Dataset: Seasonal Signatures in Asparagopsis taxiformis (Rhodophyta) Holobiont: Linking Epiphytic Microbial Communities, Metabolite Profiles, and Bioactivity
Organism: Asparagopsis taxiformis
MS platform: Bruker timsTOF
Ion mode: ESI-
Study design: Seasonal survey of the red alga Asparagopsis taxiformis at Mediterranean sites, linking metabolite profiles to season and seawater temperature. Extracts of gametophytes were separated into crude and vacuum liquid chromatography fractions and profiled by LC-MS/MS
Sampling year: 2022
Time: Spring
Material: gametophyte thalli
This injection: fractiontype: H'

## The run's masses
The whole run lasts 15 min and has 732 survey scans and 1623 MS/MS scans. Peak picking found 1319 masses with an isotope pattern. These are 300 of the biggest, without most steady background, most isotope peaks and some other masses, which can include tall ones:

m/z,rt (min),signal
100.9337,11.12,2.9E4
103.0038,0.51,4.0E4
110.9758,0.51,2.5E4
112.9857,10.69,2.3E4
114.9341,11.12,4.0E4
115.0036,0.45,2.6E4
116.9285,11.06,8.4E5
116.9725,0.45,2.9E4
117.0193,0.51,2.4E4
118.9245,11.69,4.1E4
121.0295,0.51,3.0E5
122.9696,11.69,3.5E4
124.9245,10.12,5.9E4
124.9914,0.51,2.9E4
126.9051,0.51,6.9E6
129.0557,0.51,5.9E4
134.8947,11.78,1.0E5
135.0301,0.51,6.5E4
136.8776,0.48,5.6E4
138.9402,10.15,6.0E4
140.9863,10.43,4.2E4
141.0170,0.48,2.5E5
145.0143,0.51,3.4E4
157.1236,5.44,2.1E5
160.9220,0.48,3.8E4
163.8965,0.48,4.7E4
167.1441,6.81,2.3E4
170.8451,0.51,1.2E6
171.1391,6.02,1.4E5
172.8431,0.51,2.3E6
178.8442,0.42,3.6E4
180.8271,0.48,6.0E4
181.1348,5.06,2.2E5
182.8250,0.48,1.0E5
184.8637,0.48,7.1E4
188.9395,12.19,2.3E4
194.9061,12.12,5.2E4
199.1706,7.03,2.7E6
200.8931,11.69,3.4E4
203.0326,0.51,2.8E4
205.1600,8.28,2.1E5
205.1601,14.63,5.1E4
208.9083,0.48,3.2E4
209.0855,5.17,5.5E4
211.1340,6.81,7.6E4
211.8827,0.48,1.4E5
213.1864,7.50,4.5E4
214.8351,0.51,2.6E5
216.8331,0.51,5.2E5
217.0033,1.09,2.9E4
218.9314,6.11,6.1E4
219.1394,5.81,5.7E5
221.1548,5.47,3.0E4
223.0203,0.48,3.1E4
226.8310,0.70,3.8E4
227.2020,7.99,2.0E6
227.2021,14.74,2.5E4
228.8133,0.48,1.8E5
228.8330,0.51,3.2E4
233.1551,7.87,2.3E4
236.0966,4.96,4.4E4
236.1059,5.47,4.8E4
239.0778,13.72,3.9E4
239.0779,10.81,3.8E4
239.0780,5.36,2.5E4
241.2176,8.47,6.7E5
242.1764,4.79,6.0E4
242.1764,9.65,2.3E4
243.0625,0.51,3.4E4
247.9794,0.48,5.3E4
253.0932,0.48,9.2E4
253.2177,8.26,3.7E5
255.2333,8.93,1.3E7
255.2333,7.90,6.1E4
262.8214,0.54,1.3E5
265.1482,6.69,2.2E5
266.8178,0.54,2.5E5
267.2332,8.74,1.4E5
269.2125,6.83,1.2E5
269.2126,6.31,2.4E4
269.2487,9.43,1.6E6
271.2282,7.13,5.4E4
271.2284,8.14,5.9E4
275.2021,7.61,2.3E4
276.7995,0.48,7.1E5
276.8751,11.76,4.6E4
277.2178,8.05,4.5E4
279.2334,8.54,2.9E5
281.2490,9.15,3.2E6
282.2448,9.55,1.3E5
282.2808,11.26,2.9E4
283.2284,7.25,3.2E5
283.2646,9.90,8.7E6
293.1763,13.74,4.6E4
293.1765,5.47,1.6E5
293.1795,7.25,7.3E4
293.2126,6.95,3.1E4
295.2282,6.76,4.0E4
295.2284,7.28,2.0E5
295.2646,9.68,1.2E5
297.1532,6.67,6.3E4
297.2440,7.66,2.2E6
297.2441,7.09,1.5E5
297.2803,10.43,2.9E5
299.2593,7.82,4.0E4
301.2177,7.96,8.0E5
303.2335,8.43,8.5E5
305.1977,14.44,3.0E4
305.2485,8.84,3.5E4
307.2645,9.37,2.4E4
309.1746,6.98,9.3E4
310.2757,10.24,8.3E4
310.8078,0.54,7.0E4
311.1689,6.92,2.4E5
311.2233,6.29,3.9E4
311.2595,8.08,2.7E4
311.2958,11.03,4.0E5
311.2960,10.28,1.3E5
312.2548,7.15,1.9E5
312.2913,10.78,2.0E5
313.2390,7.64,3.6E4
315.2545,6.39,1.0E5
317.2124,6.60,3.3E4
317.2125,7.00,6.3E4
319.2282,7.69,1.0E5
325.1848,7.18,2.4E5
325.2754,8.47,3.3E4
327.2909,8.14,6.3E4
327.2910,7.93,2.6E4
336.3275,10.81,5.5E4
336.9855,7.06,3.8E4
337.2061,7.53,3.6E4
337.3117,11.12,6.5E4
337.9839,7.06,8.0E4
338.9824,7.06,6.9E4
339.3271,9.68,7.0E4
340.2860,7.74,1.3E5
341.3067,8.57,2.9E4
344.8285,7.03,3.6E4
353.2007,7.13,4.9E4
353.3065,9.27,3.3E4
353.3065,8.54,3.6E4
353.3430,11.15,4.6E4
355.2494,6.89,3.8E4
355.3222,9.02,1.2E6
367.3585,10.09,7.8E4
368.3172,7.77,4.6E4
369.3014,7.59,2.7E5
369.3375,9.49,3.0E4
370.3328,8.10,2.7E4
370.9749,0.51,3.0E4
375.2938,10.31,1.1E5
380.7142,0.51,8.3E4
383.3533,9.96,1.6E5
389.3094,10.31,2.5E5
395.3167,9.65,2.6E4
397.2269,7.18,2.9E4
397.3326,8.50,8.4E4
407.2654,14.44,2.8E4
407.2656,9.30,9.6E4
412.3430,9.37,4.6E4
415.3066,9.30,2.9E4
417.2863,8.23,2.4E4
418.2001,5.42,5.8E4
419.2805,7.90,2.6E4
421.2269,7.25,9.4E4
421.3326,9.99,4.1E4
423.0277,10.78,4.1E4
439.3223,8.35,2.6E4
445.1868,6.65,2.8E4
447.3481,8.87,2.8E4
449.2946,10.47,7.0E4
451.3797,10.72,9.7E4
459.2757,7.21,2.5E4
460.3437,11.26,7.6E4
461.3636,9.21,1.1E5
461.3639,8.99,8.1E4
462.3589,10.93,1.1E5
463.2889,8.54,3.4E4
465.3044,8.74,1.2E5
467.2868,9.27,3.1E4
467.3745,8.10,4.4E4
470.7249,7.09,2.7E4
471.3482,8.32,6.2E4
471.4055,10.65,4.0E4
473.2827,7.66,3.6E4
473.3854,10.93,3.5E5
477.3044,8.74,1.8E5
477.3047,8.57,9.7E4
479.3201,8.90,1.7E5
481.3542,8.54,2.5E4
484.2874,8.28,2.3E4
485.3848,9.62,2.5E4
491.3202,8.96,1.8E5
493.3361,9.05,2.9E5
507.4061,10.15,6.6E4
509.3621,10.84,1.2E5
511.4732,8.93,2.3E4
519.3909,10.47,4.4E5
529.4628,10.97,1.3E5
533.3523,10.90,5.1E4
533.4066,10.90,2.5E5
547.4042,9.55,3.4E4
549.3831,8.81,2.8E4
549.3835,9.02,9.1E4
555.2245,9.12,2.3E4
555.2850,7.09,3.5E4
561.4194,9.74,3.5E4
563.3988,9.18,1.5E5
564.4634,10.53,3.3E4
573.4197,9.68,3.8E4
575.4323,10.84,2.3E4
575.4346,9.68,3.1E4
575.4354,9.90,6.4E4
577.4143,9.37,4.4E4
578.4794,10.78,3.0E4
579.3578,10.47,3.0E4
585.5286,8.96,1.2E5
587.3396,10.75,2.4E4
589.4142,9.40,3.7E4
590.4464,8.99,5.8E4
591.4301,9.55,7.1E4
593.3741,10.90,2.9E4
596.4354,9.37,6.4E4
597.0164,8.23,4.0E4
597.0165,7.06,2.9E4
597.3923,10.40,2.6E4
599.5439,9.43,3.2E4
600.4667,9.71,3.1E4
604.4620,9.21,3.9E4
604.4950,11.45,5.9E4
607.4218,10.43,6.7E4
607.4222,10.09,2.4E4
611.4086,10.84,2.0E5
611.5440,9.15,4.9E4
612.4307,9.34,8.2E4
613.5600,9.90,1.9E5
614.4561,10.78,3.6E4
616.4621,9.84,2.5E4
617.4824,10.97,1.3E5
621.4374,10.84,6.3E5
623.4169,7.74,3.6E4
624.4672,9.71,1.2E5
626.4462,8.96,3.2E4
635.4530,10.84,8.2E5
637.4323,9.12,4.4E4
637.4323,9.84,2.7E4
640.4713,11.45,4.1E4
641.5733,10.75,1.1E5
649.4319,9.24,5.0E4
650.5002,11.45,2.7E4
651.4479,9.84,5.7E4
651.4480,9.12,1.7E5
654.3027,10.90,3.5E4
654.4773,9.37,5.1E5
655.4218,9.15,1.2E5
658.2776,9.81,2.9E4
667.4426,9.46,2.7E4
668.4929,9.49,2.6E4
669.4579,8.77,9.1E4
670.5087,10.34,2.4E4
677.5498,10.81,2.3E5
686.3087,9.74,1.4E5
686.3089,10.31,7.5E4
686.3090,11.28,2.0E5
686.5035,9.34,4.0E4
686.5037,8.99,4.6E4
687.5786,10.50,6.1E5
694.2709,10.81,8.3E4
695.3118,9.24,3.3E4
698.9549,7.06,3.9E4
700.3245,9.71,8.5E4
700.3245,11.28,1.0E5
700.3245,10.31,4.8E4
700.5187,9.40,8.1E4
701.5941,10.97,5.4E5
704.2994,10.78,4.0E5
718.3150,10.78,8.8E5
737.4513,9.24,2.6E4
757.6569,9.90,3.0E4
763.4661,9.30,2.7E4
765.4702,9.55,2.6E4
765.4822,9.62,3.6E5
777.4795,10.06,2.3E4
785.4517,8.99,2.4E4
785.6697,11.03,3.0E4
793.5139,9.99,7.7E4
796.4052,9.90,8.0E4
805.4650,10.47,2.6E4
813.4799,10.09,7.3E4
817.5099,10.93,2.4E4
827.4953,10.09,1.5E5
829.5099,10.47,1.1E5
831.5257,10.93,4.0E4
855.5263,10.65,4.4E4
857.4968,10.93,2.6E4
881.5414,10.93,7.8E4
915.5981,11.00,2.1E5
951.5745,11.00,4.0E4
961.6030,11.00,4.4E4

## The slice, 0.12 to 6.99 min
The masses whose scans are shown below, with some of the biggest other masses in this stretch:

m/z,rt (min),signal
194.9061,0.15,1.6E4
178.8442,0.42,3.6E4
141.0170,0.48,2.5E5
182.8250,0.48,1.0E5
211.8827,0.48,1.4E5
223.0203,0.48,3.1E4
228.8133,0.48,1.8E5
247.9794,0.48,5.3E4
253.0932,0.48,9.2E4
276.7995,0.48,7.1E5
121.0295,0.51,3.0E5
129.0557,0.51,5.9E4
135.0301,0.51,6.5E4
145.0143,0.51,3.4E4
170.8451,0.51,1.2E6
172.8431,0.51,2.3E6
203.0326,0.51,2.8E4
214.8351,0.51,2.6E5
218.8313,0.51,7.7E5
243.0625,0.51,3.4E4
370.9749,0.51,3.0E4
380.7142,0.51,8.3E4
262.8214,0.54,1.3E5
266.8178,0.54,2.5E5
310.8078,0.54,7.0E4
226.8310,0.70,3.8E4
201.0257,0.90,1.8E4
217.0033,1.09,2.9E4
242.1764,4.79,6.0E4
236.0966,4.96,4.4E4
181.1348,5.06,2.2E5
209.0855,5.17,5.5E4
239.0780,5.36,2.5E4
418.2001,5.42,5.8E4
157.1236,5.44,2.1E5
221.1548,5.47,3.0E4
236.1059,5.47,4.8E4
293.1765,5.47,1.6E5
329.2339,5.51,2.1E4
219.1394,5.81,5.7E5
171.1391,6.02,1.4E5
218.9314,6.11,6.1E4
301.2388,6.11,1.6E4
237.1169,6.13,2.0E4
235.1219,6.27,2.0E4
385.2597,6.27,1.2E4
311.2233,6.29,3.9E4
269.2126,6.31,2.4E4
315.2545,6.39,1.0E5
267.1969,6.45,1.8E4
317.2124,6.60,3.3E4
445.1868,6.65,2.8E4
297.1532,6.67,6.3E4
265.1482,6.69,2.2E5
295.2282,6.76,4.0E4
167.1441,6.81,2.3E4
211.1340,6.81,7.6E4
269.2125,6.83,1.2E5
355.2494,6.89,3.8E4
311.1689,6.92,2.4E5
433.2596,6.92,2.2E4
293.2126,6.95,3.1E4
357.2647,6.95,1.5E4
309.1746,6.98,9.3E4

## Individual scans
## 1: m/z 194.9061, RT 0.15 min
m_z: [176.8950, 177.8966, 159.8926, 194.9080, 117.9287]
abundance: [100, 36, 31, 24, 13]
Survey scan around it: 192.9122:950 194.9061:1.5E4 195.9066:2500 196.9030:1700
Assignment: Reads as inorganic or metal-containing ion. Estimated probability 0.80.

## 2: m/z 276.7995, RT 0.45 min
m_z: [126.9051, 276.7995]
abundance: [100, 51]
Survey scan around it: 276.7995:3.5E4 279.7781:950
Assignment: Reads as inorganic or metal-containing ion. This scan alone may not settle the call. Estimated probability 0.78.

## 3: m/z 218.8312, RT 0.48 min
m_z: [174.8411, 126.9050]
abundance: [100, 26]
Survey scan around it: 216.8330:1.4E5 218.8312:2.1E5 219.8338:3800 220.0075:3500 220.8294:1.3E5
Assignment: Reads as inorganic or metal-containing ion. Estimated probability 0.80.

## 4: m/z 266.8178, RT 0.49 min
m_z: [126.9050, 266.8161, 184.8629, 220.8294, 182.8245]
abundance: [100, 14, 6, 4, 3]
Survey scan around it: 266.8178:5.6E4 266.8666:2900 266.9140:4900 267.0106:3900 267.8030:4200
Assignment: Reads as inorganic or metal-containing ion. This scan alone may not settle the call. Estimated probability 0.78.

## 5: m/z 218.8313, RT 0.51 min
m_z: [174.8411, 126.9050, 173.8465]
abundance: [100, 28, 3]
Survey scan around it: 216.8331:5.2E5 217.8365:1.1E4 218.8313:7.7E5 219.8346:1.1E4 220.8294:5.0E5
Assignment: Reads as inorganic or metal-containing ion. Estimated probability 0.80.

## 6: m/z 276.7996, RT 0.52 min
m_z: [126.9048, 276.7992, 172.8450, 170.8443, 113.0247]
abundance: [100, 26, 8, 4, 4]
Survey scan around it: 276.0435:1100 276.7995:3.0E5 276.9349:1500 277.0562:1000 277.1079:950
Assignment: Reads as inorganic or metal-containing ion. Estimated probability 0.80.

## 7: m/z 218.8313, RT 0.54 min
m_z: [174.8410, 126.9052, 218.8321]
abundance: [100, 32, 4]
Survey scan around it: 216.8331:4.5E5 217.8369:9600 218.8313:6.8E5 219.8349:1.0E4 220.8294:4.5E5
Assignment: Reads as inorganic or metal-containing ion. Estimated probability 0.80.

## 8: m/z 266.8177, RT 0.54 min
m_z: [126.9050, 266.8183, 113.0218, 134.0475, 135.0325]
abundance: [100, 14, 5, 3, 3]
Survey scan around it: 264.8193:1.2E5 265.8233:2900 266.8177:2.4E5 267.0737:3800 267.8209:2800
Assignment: Reads as inorganic or metal-containing ion. This scan alone may not settle the call. Estimated probability 0.78.

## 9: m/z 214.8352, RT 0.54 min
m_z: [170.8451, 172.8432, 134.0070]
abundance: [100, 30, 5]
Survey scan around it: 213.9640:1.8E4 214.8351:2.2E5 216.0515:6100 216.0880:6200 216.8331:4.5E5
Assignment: Likely Dibromoacetic acid, O=C(O)C(Br)Br (C2H2Br2O2, [M-H]-). Estimated probability 0.81.
Peaks:
- m/z 170.8451 CHBr2- loss of CO2
Candidates for C2H2Br2O2 [M-H]-, with the chance of each:
- Dibromoacetic acid, O=C(O)C(Br)Br 0.81
- other 0.19

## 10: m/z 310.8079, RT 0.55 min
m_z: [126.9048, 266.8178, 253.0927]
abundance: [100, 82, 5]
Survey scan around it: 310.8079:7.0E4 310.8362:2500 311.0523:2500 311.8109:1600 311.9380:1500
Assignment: Reads as inorganic or metal-containing ion. Estimated probability 0.80.

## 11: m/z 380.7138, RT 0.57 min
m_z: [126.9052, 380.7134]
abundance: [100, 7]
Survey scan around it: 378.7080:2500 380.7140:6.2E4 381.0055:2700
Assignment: Reads as inorganic or metal-containing ion. This scan alone may not settle the call. Estimated probability 0.78.

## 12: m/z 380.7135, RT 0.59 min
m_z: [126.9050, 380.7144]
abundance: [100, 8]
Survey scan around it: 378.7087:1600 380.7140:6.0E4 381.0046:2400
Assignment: Reads as inorganic or metal-containing ion. This scan alone may not settle the call. Estimated probability 0.76.

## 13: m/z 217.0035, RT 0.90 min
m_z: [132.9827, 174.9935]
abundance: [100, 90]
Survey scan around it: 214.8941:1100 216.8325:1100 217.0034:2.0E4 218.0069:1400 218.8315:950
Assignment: Reads as inorganic or metal-containing ion. This scan alone may not settle the call. Estimated probability 0.78.

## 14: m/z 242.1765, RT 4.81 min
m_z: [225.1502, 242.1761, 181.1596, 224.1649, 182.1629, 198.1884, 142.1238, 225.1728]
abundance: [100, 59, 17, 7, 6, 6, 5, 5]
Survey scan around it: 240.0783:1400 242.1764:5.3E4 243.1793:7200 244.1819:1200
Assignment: Ion C13H24NO3-, likely [M-H]- of C13H25NO3; structure open. Estimated probability 0.99.
Peaks:
- m/z 242.1761 C13H24NO3- precursor
- m/z 225.1502 C13H21O3- loss of NH3
- m/z 224.1649 C13H22NO2- loss of H2O
- m/z 181.1596 C12H21O- loss of CH3NO2
- m/z 142.1238 C8H16NO-
Candidates for C13H25NO3 [M-H]-, with the chance of each:
- 13-amino-13-oxotridecanoic acid, NC(=O)CCCCCCCCCCCC(=O)O (in silico) 0.17
- other 0.83

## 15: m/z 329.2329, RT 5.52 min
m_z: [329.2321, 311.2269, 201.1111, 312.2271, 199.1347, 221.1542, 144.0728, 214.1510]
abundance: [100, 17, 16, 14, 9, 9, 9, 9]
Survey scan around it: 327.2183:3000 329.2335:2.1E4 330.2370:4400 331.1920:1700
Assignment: Ion formula C18H33O5-; adduct and structure open. This scan alone may not settle the call.

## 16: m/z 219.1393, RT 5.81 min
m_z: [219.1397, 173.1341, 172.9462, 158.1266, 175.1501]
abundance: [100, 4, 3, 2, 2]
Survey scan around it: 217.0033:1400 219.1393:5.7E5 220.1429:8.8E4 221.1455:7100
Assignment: Ion formula C14H19O2-; adduct and structure open. Estimated probability 1.00.
Peaks:
- m/z 219.1397 C14H19O2- precursor
- m/z 175.1501 C13H19- loss of CO2
- m/z 173.1341 C13H17- loss of CH2O2

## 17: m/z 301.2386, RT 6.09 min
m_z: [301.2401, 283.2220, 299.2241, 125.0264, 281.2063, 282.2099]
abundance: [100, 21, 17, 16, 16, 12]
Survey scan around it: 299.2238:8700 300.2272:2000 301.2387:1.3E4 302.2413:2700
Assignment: Ion C17H33O4-, likely [M-H]- of C17H34O4; structure open.

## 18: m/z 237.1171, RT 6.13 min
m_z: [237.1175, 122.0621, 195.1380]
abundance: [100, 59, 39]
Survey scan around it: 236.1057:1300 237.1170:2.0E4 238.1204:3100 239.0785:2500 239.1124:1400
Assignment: Ion formula probably C11H15N4O2-. What was isolated is the M+2 isotope of that ion. Estimated probability 0.51.

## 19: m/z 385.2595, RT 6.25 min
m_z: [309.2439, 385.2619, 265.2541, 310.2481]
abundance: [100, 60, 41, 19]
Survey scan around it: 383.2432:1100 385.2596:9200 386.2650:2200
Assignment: Ion C21H37O6-, likely [M-H]- of C21H38O6; structure open. Estimated probability 0.90.
Peaks:
- m/z 385.2619 C21H37O6- precursor
- m/z 309.2439 C19H33O3- loss of C2H4O3
- m/z 265.2541 C18H33O-

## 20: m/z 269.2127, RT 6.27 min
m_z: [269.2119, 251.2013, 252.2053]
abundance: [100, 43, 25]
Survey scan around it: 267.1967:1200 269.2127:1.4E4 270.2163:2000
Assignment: Ion formula C16H29O3-; adduct and structure open. This scan alone may not settle the call. Estimated probability 0.97.
Peaks:
- m/z 269.2119 C16H29O3- precursor
- m/z 251.2013 C16H27O2- loss of H2O

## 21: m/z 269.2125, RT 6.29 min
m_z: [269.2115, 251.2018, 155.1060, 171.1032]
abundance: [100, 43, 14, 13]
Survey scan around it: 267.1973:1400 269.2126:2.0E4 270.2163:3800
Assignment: Ion formula C16H29O3-; adduct and structure open. Estimated probability 1.00.
Peaks:
- m/z 269.2115 C16H29O3- precursor
- m/z 251.2018 C16H27O2- loss of H2O
- m/z 171.1032 C9H15O3- loss of C7H14

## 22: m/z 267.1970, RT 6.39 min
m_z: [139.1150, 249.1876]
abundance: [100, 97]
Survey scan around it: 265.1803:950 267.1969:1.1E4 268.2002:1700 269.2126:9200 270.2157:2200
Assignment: Ion formula C16H27O3-; adduct and structure open. This scan alone may not settle the call. Some main peaks are unassigned, so the spectrum may be mixed.

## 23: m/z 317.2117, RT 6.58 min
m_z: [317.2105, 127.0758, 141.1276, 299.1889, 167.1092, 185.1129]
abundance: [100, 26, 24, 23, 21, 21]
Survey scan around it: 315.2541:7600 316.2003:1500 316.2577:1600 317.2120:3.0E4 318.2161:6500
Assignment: Ion formula C20H29O3-; adduct and structure open. This scan alone may not settle the call.

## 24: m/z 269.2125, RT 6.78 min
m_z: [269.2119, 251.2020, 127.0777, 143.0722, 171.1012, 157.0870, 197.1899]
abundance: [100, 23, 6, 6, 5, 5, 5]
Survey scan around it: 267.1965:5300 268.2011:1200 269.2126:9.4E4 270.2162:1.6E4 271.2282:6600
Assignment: Ion formula C16H29O3-; adduct and structure open. Estimated probability 0.98.
Peaks:
- m/z 269.2119 C16H29O3- precursor
- m/z 251.2020 C16H27O2- loss of H2O
- m/z 157.0870 C8H13O3-
- m/z 143.0722 C7H11O3-

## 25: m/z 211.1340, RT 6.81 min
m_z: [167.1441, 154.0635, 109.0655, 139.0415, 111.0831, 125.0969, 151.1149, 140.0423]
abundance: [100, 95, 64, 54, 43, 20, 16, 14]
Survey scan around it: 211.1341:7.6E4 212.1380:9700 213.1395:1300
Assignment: Ion formula C12H19O3-; adduct and structure open. Estimated probability 1.00.
Peaks:
- m/z 167.1441 C11H19O- loss of CO2
- m/z 154.0635 C8H10O3-•
- m/z 125.0969 C8H13O- loss of C4H6O2
- m/z 109.0655 C7H9O-

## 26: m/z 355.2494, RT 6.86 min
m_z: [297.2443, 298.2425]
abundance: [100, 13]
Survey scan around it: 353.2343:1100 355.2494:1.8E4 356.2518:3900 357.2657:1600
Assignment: Ion formula C20H35O5-; adduct and structure open. Estimated probability 0.99.
Peaks:
- m/z 297.2443 C18H33O3- loss of C2H2O2

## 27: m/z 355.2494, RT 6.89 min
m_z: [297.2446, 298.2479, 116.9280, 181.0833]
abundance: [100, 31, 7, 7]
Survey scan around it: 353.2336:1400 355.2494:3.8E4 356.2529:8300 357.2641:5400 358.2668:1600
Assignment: Ion formula C20H35O5-; adduct and structure open. Estimated probability 0.99.
Peaks:
- m/z 297.2446 C18H33O3- loss of C2H2O2

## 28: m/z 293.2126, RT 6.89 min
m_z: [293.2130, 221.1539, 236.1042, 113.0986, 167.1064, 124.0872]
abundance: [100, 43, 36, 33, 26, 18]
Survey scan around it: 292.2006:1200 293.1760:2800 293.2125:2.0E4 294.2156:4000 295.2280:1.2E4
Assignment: Ion formula C18H29O3-; adduct and structure open. This scan alone may not settle the call.

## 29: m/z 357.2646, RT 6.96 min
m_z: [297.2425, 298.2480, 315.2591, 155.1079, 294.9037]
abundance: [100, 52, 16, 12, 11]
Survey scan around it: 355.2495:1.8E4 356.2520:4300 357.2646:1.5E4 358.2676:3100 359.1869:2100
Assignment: Ion formula C20H37O5-; adduct and structure open. Estimated probability 0.99.
Peaks:
- m/z 297.2425 C18H33O3- loss of C2H4O2
- m/z 155.1079 C9H15O2-

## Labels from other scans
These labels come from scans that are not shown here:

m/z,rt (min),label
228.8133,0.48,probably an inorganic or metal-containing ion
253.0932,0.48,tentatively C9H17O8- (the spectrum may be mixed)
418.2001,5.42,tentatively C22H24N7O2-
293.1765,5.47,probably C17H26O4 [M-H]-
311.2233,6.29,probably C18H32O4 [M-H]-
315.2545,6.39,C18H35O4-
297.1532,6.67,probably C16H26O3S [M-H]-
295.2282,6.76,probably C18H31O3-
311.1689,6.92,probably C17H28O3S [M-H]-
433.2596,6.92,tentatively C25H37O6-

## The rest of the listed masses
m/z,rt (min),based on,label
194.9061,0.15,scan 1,probably an inorganic or metal-containing ion
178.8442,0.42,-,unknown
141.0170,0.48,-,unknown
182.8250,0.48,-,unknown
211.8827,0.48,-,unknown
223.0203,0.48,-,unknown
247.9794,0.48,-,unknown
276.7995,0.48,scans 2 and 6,probably an inorganic or metal-containing ion
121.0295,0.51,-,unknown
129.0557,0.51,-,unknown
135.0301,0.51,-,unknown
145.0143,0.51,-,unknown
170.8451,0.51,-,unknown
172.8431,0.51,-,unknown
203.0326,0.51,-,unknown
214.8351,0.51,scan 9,"likely Dibromoacetic acid, C2H2Br2O2 [M-H]-"
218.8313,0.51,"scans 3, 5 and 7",probably an inorganic or metal-containing ion
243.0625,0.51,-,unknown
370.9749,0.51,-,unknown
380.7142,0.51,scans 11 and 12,probably an inorganic or metal-containing ion
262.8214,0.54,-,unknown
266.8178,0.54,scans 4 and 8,probably an inorganic or metal-containing ion
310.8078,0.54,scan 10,probably an inorganic or metal-containing ion
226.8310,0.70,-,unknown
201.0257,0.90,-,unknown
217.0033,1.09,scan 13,probably an inorganic or metal-containing ion
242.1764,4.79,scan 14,probably C13H25NO3 [M-H]-
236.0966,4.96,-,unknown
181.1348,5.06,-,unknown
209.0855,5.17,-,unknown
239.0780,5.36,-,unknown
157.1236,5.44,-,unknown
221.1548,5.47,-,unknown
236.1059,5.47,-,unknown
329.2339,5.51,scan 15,probably C18H33O5-
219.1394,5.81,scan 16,C14H19O2-
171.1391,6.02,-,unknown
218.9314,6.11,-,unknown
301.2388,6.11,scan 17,probably C17H34O4 [M-H]-
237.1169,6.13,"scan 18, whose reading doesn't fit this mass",unknown
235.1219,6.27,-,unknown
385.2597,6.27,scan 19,probably C21H38O6 [M-H]-
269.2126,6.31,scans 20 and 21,probably C16H29O3-
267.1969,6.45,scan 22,probably C16H27O3- (the spectrum may be mixed)
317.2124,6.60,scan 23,probably C20H29O3-
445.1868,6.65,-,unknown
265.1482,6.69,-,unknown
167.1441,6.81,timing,probably an in-source fragment of the molecule that gives 211.1340 (C12H19O3-)
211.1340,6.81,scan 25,C12H19O3-
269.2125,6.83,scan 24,C16H29O3-
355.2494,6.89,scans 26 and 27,C20H35O5-
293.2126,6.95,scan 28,probably C18H29O3-
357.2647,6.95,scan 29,C20H37O5-
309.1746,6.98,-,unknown